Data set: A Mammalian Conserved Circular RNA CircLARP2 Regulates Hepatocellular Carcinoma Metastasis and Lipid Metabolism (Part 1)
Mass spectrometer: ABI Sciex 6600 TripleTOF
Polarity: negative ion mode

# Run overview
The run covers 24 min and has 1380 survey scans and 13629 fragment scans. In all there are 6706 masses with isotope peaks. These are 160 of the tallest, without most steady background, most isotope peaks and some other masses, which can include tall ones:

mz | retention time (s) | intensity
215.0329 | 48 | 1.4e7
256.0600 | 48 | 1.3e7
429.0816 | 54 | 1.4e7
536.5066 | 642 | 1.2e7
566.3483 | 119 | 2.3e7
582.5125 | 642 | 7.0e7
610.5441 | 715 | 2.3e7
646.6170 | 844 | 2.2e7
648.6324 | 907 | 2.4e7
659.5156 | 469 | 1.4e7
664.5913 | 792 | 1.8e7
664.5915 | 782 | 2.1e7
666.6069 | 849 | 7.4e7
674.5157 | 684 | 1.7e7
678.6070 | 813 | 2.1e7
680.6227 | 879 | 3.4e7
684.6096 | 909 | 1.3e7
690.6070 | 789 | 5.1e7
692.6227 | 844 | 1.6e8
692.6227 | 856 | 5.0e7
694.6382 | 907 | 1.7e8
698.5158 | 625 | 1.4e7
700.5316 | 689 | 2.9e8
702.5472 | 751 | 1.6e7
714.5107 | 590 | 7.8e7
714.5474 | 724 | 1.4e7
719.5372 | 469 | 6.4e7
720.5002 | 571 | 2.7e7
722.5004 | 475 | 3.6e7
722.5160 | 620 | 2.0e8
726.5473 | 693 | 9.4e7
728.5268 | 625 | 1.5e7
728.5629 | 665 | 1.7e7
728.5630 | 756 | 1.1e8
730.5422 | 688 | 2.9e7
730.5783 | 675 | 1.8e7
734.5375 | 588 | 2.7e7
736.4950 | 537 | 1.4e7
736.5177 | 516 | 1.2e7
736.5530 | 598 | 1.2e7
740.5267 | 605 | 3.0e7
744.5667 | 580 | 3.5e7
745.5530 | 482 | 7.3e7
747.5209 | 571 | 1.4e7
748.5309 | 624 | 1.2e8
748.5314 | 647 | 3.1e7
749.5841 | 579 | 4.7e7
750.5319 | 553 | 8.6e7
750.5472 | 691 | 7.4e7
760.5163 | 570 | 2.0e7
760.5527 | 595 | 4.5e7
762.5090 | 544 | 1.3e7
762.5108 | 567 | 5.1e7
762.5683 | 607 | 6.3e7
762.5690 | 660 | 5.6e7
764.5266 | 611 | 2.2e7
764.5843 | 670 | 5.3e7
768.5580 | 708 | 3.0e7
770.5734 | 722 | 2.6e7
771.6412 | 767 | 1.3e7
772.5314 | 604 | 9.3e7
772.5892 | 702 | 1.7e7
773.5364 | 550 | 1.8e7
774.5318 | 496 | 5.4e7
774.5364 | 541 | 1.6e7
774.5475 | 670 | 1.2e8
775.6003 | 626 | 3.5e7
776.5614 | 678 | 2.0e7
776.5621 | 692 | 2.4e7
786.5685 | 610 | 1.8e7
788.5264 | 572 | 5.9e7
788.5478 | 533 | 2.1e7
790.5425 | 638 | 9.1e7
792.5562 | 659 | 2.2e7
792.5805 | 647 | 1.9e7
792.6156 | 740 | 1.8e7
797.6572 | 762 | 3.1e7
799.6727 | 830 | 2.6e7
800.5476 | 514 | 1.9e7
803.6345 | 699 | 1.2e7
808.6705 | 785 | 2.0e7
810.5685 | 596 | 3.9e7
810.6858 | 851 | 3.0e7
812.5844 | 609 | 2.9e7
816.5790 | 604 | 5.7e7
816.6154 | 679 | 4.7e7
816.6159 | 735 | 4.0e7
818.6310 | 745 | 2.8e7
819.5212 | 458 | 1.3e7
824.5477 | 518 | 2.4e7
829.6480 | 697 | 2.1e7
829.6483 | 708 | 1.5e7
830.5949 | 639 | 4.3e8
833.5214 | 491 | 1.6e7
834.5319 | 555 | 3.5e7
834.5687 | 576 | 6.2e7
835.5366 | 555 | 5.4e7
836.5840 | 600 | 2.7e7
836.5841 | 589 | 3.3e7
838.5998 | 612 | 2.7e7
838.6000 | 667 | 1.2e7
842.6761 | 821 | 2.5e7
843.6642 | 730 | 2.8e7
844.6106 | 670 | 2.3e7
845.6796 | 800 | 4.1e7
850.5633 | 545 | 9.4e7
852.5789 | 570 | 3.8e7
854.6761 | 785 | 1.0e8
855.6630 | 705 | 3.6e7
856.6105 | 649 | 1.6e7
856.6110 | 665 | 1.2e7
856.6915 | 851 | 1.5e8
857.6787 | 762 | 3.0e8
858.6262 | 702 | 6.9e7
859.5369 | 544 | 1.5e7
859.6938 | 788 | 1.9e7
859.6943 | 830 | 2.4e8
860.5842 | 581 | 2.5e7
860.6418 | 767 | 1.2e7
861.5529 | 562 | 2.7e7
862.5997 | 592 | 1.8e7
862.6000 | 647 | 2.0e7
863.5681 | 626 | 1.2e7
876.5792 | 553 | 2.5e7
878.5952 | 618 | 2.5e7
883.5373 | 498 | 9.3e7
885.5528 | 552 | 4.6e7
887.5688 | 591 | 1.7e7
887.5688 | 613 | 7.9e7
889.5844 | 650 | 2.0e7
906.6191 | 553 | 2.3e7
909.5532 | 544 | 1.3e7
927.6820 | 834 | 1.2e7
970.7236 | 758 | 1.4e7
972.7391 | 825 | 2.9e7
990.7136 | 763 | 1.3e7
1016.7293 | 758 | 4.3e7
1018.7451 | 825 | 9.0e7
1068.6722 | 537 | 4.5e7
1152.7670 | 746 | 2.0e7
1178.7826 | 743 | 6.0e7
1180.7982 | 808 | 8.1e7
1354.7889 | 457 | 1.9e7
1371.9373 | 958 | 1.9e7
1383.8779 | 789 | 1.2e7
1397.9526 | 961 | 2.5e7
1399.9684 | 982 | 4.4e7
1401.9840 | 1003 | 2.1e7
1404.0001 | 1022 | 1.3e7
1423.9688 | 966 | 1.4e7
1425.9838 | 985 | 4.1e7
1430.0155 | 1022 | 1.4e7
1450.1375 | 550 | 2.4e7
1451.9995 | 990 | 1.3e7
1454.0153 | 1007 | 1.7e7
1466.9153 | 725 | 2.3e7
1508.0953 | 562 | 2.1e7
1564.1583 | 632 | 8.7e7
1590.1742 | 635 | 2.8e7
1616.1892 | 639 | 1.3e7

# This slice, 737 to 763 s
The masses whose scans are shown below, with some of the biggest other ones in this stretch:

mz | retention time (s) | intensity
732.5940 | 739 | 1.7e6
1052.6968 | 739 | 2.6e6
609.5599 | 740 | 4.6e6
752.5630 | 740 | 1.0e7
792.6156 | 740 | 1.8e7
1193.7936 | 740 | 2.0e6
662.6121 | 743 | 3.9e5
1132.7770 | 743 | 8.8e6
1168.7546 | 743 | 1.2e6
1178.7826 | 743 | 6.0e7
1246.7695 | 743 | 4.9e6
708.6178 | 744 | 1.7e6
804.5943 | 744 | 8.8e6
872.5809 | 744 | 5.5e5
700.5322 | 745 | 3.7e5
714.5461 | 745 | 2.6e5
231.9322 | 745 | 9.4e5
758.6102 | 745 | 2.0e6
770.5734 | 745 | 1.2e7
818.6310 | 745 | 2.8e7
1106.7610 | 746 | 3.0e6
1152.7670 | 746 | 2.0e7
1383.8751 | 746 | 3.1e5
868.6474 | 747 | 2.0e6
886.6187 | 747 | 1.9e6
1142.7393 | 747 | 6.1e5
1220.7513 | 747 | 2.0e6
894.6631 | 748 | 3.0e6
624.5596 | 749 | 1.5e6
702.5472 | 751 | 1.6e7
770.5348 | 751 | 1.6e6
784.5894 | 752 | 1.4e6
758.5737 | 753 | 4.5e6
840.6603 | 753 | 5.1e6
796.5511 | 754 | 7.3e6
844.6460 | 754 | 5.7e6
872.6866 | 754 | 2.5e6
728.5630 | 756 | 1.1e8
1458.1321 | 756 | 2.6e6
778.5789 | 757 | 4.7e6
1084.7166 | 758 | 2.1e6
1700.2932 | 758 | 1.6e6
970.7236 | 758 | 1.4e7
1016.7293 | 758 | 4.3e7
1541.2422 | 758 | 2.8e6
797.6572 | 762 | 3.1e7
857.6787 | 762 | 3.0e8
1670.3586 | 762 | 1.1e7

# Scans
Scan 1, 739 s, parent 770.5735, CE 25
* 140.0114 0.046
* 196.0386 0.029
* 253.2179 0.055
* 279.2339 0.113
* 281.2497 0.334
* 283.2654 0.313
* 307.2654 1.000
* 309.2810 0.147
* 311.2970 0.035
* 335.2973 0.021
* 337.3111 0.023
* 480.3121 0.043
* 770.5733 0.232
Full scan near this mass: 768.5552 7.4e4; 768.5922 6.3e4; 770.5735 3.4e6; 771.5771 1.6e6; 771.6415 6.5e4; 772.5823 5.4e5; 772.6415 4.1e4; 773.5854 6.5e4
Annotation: phosphatidylethanolamine; PE 38:2; C43H82NO8P; [M-H]-.
Peak assignments: 140.0114: C2H7NO4P- | 253.2179: C16H29O2- | 279.2339: C18H31O2- | 281.2497: C18H33O2- | 283.2654: C18H35O2- | 307.2654: C20H35O2- | 309.2810: C20H37O2- | 480.3121: C23H47NO7P- | 770.5733: C43H81NO8P- precursor

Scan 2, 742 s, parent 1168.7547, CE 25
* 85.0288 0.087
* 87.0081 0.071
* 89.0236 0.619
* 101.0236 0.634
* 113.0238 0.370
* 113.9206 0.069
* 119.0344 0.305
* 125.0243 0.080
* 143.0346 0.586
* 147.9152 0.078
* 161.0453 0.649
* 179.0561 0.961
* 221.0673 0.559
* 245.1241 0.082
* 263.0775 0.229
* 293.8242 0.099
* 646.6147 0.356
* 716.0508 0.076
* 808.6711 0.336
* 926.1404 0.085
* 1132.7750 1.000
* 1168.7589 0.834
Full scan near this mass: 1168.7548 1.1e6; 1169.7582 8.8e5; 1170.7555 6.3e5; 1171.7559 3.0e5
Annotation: Likely formula C60H111NO18 ([M+Cl]-, ion C60H111ClNO18-).
Peak assignments: 85.0288: C4H5O2- | 87.0081: C3H3O3- | 125.0243: C6H5O3- | 143.0346: C6H7O4- | 161.0453: C6H9O5- | 179.0561: C6H11O6- | 221.0673: C8H13O7- | 263.0775: C10H15O8- | 808.6711: C48H90NO8- | 1132.7750: C60H110NO18- (loss of HCl) | 1168.7589: C60H111ClNO18- precursor

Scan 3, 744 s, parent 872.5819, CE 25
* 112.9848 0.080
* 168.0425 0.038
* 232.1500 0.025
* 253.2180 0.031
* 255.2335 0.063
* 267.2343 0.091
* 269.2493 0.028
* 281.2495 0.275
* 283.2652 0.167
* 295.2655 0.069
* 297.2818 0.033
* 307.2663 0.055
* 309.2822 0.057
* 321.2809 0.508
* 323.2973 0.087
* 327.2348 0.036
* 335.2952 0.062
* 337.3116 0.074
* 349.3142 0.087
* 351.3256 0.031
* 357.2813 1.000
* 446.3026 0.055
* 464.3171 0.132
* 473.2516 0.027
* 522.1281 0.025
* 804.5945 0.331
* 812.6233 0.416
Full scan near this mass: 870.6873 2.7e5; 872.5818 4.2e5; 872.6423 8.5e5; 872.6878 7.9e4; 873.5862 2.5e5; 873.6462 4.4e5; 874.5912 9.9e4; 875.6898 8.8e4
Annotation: A weak lead: PE O-42:6, C47H84NO7P, [M-H+HCOONa]-. Another ion of the same compound would help confirm this. The spectrum may be mixed.
Peak assignments: 255.2335: C16H31O2- | 267.2343: C17H31O2- | 281.2495: C18H33O2- | 283.2652: C18H35O2- | 295.2655: C19H35O2- | 321.2809: C21H37O2- | 323.2973: C21H39O2- | 335.2952: C20H40NaO2- | 337.3116: C22H41O2- | 357.2813: C24H37O2- | 446.3026: C21H46NNaO5P- | 804.5945: C47H83NO7P- (loss of CHNaO2)

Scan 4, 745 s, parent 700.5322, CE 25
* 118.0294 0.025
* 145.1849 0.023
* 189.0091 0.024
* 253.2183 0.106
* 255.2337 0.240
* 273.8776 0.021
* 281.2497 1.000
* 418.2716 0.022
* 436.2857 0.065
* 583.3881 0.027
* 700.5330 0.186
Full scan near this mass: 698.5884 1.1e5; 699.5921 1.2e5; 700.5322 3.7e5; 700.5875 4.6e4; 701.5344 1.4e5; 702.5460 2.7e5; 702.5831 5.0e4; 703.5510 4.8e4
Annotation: Likely formula C39H76NO7P ([M-H]-, ion C39H75NO7P-).
Peak assignments: 253.2183: C16H29O2- | 255.2337: C16H31O2- | 281.2497: C18H33O2- | 436.2857: C21H43NO6P- | 700.5330: C39H75NO7P- precursor

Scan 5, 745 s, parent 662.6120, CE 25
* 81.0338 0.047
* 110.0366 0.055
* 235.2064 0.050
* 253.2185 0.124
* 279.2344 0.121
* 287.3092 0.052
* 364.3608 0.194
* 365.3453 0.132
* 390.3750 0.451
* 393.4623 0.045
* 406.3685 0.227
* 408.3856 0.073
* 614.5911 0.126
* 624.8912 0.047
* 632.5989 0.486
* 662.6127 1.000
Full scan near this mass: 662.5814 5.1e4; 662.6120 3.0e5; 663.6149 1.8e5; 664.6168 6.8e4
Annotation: A weak lead: Cer 42:2;O3, C42H81NO4, [M-H]-.
Peak assignments: 253.2185: C16H29O2- | 279.2344: C18H31O2- | 364.3608: C24H46NO- | 390.3750: C26H48NO- | 408.3856: C26H50NO2- | 614.5911: C41H76NO2- (loss of CH4O2) | 632.5989: C41H78NO3- (loss of CH2O) | 662.6127: C42H80NO4- precursor

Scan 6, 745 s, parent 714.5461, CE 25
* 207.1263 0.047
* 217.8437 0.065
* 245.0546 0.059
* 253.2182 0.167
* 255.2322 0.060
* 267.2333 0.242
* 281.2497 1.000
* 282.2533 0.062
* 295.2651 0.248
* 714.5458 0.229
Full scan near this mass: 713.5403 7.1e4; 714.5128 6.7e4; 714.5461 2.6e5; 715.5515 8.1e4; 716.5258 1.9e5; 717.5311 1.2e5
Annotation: Likely formula C40H78NO7P ([M-H]-, ion C40H77NO7P-).
Peak assignments: 253.2182: C16H29O2- | 267.2333: C17H31O2- | 281.2497: C18H33O2- | 295.2651: C19H35O2- | 714.5458: C40H77NO7P- precursor

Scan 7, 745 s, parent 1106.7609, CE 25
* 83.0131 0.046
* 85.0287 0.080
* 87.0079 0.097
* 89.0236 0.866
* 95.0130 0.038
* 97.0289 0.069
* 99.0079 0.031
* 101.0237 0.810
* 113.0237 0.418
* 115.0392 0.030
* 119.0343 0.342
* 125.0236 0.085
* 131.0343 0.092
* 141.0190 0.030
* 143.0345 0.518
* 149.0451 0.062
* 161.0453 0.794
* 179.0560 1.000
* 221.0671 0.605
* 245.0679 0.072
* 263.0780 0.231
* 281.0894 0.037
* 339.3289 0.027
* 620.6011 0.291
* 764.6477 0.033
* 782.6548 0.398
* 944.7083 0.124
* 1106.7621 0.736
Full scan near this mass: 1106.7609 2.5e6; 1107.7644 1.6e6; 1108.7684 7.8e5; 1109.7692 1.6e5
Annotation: [M-H]- of C58H109NO18; a weak lead is CCCCCCCCCCCCCC=CC(O)C(COC1OC(COC2OC(CO)C(OC3OC(CO)C(O)C(O)C3O)C(O)C2O)C(O)C(O)C1O)NC(=O)CCCCCCCCCCCCCCCCCCCCC or something close to it. Likely class: Sphingolipids.
Peak assignments: 97.0289: C5H5O2- | 143.0345: C6H7O4- | 149.0451: C5H9O5- | 161.0453: C6H9O5- | 179.0560: C6H11O6- | 221.0671: C8H13O7- | 245.0679: C10H13O7- | 263.0780: C10H15O8- | 620.6011: C40H78NO3- | 782.6548: C46H88NO8- | 944.7083: C52H98NO13- | 1106.7621: C58H108NO18- precursor

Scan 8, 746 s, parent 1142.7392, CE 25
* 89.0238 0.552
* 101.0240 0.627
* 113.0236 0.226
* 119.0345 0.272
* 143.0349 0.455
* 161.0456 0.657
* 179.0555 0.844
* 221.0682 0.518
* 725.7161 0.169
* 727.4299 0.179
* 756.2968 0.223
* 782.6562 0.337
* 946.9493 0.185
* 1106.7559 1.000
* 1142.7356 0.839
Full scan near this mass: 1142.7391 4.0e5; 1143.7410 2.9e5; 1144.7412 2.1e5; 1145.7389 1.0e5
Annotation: Comes out with scan 7, and together they fit one molecule, C58H109NO18, as [M-H]- there and [M+Cl]- here. So this ion is probably C58H109ClNO18-.
Peak assignments: 89.0238: C3H5O3- | 101.0240: C4H5O3- | 119.0345: C4H7O4- | 143.0349: C6H7O4- | 161.0456: C6H9O5- | 221.0682: C8H13O7- | 782.6562: C46H88NO8- | 1142.7356: C58H109ClNO18- precursor

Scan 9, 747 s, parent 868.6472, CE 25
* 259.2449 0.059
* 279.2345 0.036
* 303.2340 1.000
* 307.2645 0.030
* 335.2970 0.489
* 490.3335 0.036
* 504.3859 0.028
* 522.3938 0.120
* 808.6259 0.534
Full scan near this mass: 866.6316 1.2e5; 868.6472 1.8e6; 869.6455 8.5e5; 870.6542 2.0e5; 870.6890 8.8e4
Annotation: Likely formula C48H90NO7P ([M+HCOO]-, ion C49H91NO9P-).
Peak assignments: 259.2449: C19H31- | 303.2340: C20H31O2- | 335.2970: C22H39O2- | 522.3938: C27H57NO6P- | 808.6259: C47H87NO7P- (loss of C2H4O2)

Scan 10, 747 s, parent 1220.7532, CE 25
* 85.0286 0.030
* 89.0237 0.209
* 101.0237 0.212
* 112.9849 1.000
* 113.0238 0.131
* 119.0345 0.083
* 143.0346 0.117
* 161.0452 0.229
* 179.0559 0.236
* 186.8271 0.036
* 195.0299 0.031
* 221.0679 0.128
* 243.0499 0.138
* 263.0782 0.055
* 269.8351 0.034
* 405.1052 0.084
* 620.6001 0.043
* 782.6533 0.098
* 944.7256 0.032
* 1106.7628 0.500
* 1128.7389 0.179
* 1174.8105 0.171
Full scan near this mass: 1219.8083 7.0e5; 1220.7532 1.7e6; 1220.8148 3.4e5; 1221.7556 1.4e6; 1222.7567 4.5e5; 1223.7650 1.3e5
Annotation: Elutes with scan 7, and the two masses fit one molecule, C58H109NO18, as [M-H]- there and [M+CF3COO]- here. The ion is then C60H109F3NO20-.

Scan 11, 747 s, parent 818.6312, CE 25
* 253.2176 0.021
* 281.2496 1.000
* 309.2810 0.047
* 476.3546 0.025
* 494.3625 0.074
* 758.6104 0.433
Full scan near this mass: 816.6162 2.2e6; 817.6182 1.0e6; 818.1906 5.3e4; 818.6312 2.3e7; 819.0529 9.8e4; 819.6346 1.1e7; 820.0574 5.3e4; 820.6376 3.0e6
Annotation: A weak lead: PC O-36:1, C44H88NO7P, [M+HCOO]-.
Peak assignments: 281.2496: C18H33O2- | 309.2810: C20H37O2- | 494.3625: C25H53NO6P- | 758.6104: C43H85NO7P- (loss of C2H4O2)

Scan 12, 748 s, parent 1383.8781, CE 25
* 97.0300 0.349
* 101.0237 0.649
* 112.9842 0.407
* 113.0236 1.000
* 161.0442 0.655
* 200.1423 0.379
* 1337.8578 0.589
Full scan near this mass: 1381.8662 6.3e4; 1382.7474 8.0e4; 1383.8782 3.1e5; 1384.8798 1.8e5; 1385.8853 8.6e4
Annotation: Tentative composition C69H127N2O25-.

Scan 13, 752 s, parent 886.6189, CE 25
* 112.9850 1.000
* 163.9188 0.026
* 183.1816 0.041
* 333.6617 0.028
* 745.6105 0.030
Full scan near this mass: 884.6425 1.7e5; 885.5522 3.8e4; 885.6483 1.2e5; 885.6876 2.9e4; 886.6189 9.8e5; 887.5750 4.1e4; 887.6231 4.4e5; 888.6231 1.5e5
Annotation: Comes out with scan 11, and together they fit one molecule, C44H88NO7P, as [M+HCOO]- there and [M+HCOO+HCOONa]- here. That would make the ion C46H90NNaO11P-.

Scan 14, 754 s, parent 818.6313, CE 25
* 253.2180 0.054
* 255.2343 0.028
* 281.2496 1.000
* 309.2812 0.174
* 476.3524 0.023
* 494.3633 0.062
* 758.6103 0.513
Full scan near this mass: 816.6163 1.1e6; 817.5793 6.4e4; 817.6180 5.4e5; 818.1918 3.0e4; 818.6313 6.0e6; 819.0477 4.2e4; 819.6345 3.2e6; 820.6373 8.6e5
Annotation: A weak lead: PC O-36:1, C44H88NO7P, [M+HCOO]-.
Peak assignments: 253.2180: C16H29O2- | 281.2496: C18H33O2- | 309.2812: C20H37O2- | 494.3633: C25H53NO6P- | 758.6103: C43H85NO7P- (loss of C2H4O2)

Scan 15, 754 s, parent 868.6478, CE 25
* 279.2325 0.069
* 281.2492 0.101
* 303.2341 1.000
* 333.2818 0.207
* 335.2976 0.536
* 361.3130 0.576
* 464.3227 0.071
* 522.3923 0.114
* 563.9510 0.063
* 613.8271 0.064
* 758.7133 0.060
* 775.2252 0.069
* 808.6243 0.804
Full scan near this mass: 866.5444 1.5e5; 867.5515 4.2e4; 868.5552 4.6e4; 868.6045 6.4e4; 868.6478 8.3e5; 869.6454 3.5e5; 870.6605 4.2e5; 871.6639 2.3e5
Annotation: Likely formula C48H90NO7P ([M+HCOO]-, ion C49H91NO9P-).
Peak assignments: 281.2492: C18H33O2- | 303.2341: C20H31O2- | 333.2818: C22H37O2- | 335.2976: C22H39O2- | 361.3130: C24H41O2- | 808.6243: C47H87NO7P- (loss of C2H4O2)

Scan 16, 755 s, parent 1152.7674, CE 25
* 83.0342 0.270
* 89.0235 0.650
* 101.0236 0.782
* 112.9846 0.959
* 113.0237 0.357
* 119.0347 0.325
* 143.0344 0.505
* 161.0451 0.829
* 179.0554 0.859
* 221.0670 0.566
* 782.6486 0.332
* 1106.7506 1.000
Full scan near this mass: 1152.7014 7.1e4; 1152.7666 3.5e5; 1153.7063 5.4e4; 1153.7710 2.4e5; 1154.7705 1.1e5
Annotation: Elutes with scan 7, and the two masses fit one molecule, C58H109NO18, as [M-H]- there and [M+HCOO]- here. So this ion is probably C59H110NO20-.

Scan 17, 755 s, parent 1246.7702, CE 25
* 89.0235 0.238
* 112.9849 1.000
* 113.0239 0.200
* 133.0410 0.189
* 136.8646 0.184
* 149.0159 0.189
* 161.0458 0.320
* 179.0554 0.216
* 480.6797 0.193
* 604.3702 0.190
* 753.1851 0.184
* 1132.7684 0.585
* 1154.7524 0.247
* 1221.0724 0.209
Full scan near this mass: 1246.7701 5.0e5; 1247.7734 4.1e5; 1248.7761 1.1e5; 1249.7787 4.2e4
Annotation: This mass peaks at the same time as that of scan 2, and the two masses fit one molecule, C60H111NO18, as [M+Cl]- there and [M+CF3COO]- here. So this ion is probably C62H111F3NO20-.

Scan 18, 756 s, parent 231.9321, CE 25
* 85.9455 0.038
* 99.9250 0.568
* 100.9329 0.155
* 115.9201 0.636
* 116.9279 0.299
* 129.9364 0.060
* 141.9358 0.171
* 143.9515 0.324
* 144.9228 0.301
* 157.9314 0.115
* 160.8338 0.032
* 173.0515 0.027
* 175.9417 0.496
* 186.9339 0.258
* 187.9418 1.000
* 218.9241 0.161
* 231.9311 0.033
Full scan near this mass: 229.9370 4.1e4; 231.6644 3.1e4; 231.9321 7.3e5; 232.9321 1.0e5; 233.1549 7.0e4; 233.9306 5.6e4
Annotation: Likely inorganic or metal-containing ion.

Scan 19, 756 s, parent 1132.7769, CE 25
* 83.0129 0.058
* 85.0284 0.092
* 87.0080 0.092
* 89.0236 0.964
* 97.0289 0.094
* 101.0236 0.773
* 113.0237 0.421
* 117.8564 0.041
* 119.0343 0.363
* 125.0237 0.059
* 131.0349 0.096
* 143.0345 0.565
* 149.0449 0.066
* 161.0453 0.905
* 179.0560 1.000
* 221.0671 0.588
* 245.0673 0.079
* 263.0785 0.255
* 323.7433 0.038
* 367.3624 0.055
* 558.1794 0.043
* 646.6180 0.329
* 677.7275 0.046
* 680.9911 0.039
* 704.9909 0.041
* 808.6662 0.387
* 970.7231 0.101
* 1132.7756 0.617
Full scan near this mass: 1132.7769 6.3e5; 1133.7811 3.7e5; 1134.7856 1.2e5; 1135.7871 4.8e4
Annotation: This mass peaks at the same time as that of scan 2, and the two masses fit one molecule, C60H111NO18, as [M+Cl]- there and [M-H]- here. That would make the ion C60H110NO18-.
Chance of each structure for C60H111NO18 [M-H]-: CCCCCCCCC=CCCCCCCCCCCCCCC(=O)NC(COC1OC(CO)C(OC2OC(CO)C(OC3OC(CO)C(O)C(O)C3O)C(O)C2O)C(O)C1O)C(O)C=CCCCCCCCCCCCCC: 0.13 | iGb3Cer d18:1/24:1, CCCCCCCCC=CCCCCCCCCCCCCCC(=O)NC(COC1OC(CO)C(OC2OC(CO)C(O)C(OC3OC(CO)C(O)C(O)C3O)C2O)C(O)C1O)C(O)C=CCCCCCCCCCCCCC: 0.04 | not listed: 0.83
Peak assignments: 97.0289: C5H5O2- | 131.0349: C5H7O4- | 143.0345: C6H7O4- | 161.0453: C6H9O5- | 179.0560: C6H11O6- | 221.0671: C8H13O7- | 245.0673: C10H13O7- | 263.0785: C10H15O8- | 646.6180: C42H80NO3- | 970.7231: C54H100NO13- | 1132.7756: C60H110NO18- precursor

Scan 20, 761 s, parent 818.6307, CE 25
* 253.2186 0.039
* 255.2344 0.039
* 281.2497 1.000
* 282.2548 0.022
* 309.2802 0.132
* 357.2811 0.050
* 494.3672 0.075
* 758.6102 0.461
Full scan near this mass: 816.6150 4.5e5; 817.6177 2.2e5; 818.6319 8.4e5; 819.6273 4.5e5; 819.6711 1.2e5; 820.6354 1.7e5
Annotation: A weak lead: PC O-36:1, C44H88NO7P, [M+HCOO]-.
Peak assignments: 281.2497: C18H33O2- | 309.2802: C20H37O2- | 357.2811: C24H37O2- | 758.6102: C43H85NO7P- (loss of C2H4O2)

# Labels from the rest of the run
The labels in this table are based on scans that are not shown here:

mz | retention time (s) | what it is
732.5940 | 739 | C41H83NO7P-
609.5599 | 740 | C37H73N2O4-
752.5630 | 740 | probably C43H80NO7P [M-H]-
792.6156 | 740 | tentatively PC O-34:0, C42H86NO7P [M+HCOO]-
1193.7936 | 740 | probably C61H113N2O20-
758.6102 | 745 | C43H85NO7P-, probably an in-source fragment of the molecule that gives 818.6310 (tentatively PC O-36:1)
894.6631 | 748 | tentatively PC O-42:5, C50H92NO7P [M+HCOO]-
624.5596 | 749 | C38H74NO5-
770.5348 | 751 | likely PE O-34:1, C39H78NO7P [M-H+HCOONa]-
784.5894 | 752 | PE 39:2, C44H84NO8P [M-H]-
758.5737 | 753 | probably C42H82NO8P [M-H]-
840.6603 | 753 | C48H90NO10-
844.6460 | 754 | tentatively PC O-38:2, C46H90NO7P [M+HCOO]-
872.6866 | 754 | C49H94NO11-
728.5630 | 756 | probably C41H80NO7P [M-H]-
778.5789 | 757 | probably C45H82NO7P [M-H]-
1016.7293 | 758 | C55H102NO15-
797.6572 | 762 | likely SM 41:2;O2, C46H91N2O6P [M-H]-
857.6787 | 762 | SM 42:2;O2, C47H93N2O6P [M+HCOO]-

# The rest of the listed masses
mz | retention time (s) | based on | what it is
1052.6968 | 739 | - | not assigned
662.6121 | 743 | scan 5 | tentatively Cer 42:2;O3, C42H81NO4 [M-H]-
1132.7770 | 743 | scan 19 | probably C60H111NO18 [M-H]-
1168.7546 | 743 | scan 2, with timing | probably [M+Cl]- of the molecule that gives 1132.7770 (C60H111NO18)
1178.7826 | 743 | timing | probably [M+HCOO]- of the molecule that gives 1132.7770 (C60H111NO18)
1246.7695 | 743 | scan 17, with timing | probably [M+CF3COO]- of the molecule that gives 1132.7770 (C60H111NO18)
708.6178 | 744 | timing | probably [M+HCOO]- of the molecule that gives 662.6121 (tentatively Cer 42:2;O3)
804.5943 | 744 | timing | probably [M-H]- of the molecule that gives 872.5809 (tentatively PE O-42:6)
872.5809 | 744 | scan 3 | tentatively PE O-42:6, C47H84NO7P [M-H+HCOONa]- (the spectrum may be mixed)
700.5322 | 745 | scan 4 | probably C39H76NO7P [M-H]-
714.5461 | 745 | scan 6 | probably C40H78NO7P [M-H]-
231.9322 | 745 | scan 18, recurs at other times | probably an inorganic or metal-containing ion (perhaps background, or a peak's tail)
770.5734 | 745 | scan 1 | PE 38:2, C43H82NO8P [M-H]-
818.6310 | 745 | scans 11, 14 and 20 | tentatively PC O-36:1, C44H88NO7P [M+HCOO]-
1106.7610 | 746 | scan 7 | tentatively CCCCCCCCCCCCCC=CC(O)C(COC1OC(COC2OC(CO)C(OC3OC(CO)C(O)C(O)C3O)C(O)C2O)C(O)C(O)C1O)NC(=O)CCCCCCCCCCCCCCCCCCCCC or an isomer, C58H109NO18 [M-H]-
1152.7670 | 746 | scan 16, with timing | probably [M+HCOO]- of the molecule that gives 1106.7610 (C58H109NO18)
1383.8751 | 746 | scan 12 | tentatively C69H127N2O25-
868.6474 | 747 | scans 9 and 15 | probably C48H90NO7P [M+HCOO]-
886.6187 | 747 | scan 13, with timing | probably [M+HCOO+HCOONa]- of the molecule that gives 818.6310 (tentatively PC O-36:1)
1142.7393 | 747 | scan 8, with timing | probably [M+Cl]- of the molecule that gives 1106.7610 (C58H109NO18)
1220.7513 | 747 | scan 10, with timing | probably [M+CF3COO]- of the molecule that gives 1106.7610 (C58H109NO18)
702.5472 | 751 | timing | probably [M-H]- of the molecule that gives 770.5348 (likely PE O-34:1)
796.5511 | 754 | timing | probably [M-H+HCOONa]- of the molecule that gives 728.5630 (C41H80NO7P)
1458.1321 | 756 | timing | probably [2M-H]- of the molecule that gives 728.5630 (C41H80NO7P)
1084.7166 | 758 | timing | probably [M+HCOO+HCOONa]- of the molecule that gives 1016.7293 (C54H101NO13)
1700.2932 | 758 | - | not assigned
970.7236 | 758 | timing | probably [M-H]- of the molecule that gives 1016.7293 (C54H101NO13)
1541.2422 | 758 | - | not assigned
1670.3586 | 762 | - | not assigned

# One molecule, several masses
- At 743 s, 2 masses probably come from one molecule, tentatively Cer 42:2;O3 (C42H81NO4): 662.6121 [M-H]- and 708.6178 [M+HCOO]-.
- At 743 s, 4 masses probably come from one molecule, C60H111NO18: 1132.7770 [M-H]-, 1178.7826 [M+HCOO]-, 1168.7546 [M+Cl]- and 1246.7695 [M+CF3COO]-.
- At 744 s, 2 masses probably come from one molecule, tentatively PE O-42:6 (C47H84NO7P): 872.5809 [M-H+HCOONa]- and 804.5943 [M-H]-.
- At 745 s, 3 masses probably come from one molecule, tentatively PC O-36:1 (C44H88NO7P): 818.6310 [M+HCOO]-, 886.6187 [M+HCOO+HCOONa]- and 758.6102 fragment.
- At 746 s, 4 masses probably come from one molecule, tentatively CCCCCCCCCCCCCC=CC(O)C(COC1OC(COC2OC(CO)C(OC3OC(CO)C(O)C(O)C3O)C(O)C2O)C(O)C(O)C1O)NC(=O)CCCCCCCCCCCCCCCCCCCCC or an isomer (C58H109NO18): 1106.7610 [M-H]-, 1152.7670 [M+HCOO]-, 1142.7393 [M+Cl]- and 1220.7513 [M+CF3COO]-.
- At 751 s, 2 masses probably come from one molecule, likely PE O-34:1 (C39H78NO7P): 770.5348 [M-H+HCOONa]- and 702.5472 [M-H]-.
- At 756 s, 3 masses probably come from one molecule, C41H80NO7P: 728.5630 [M-H]-, 796.5511 [M-H+HCOONa]- and 1458.1321 [2M-H]-.
- At 758 s, 3 masses probably come from one molecule, C54H101NO13: 1016.7293 [M+HCOO]-, 970.7236 [M-H]- and 1084.7166 [M+HCOO+HCOONa]-.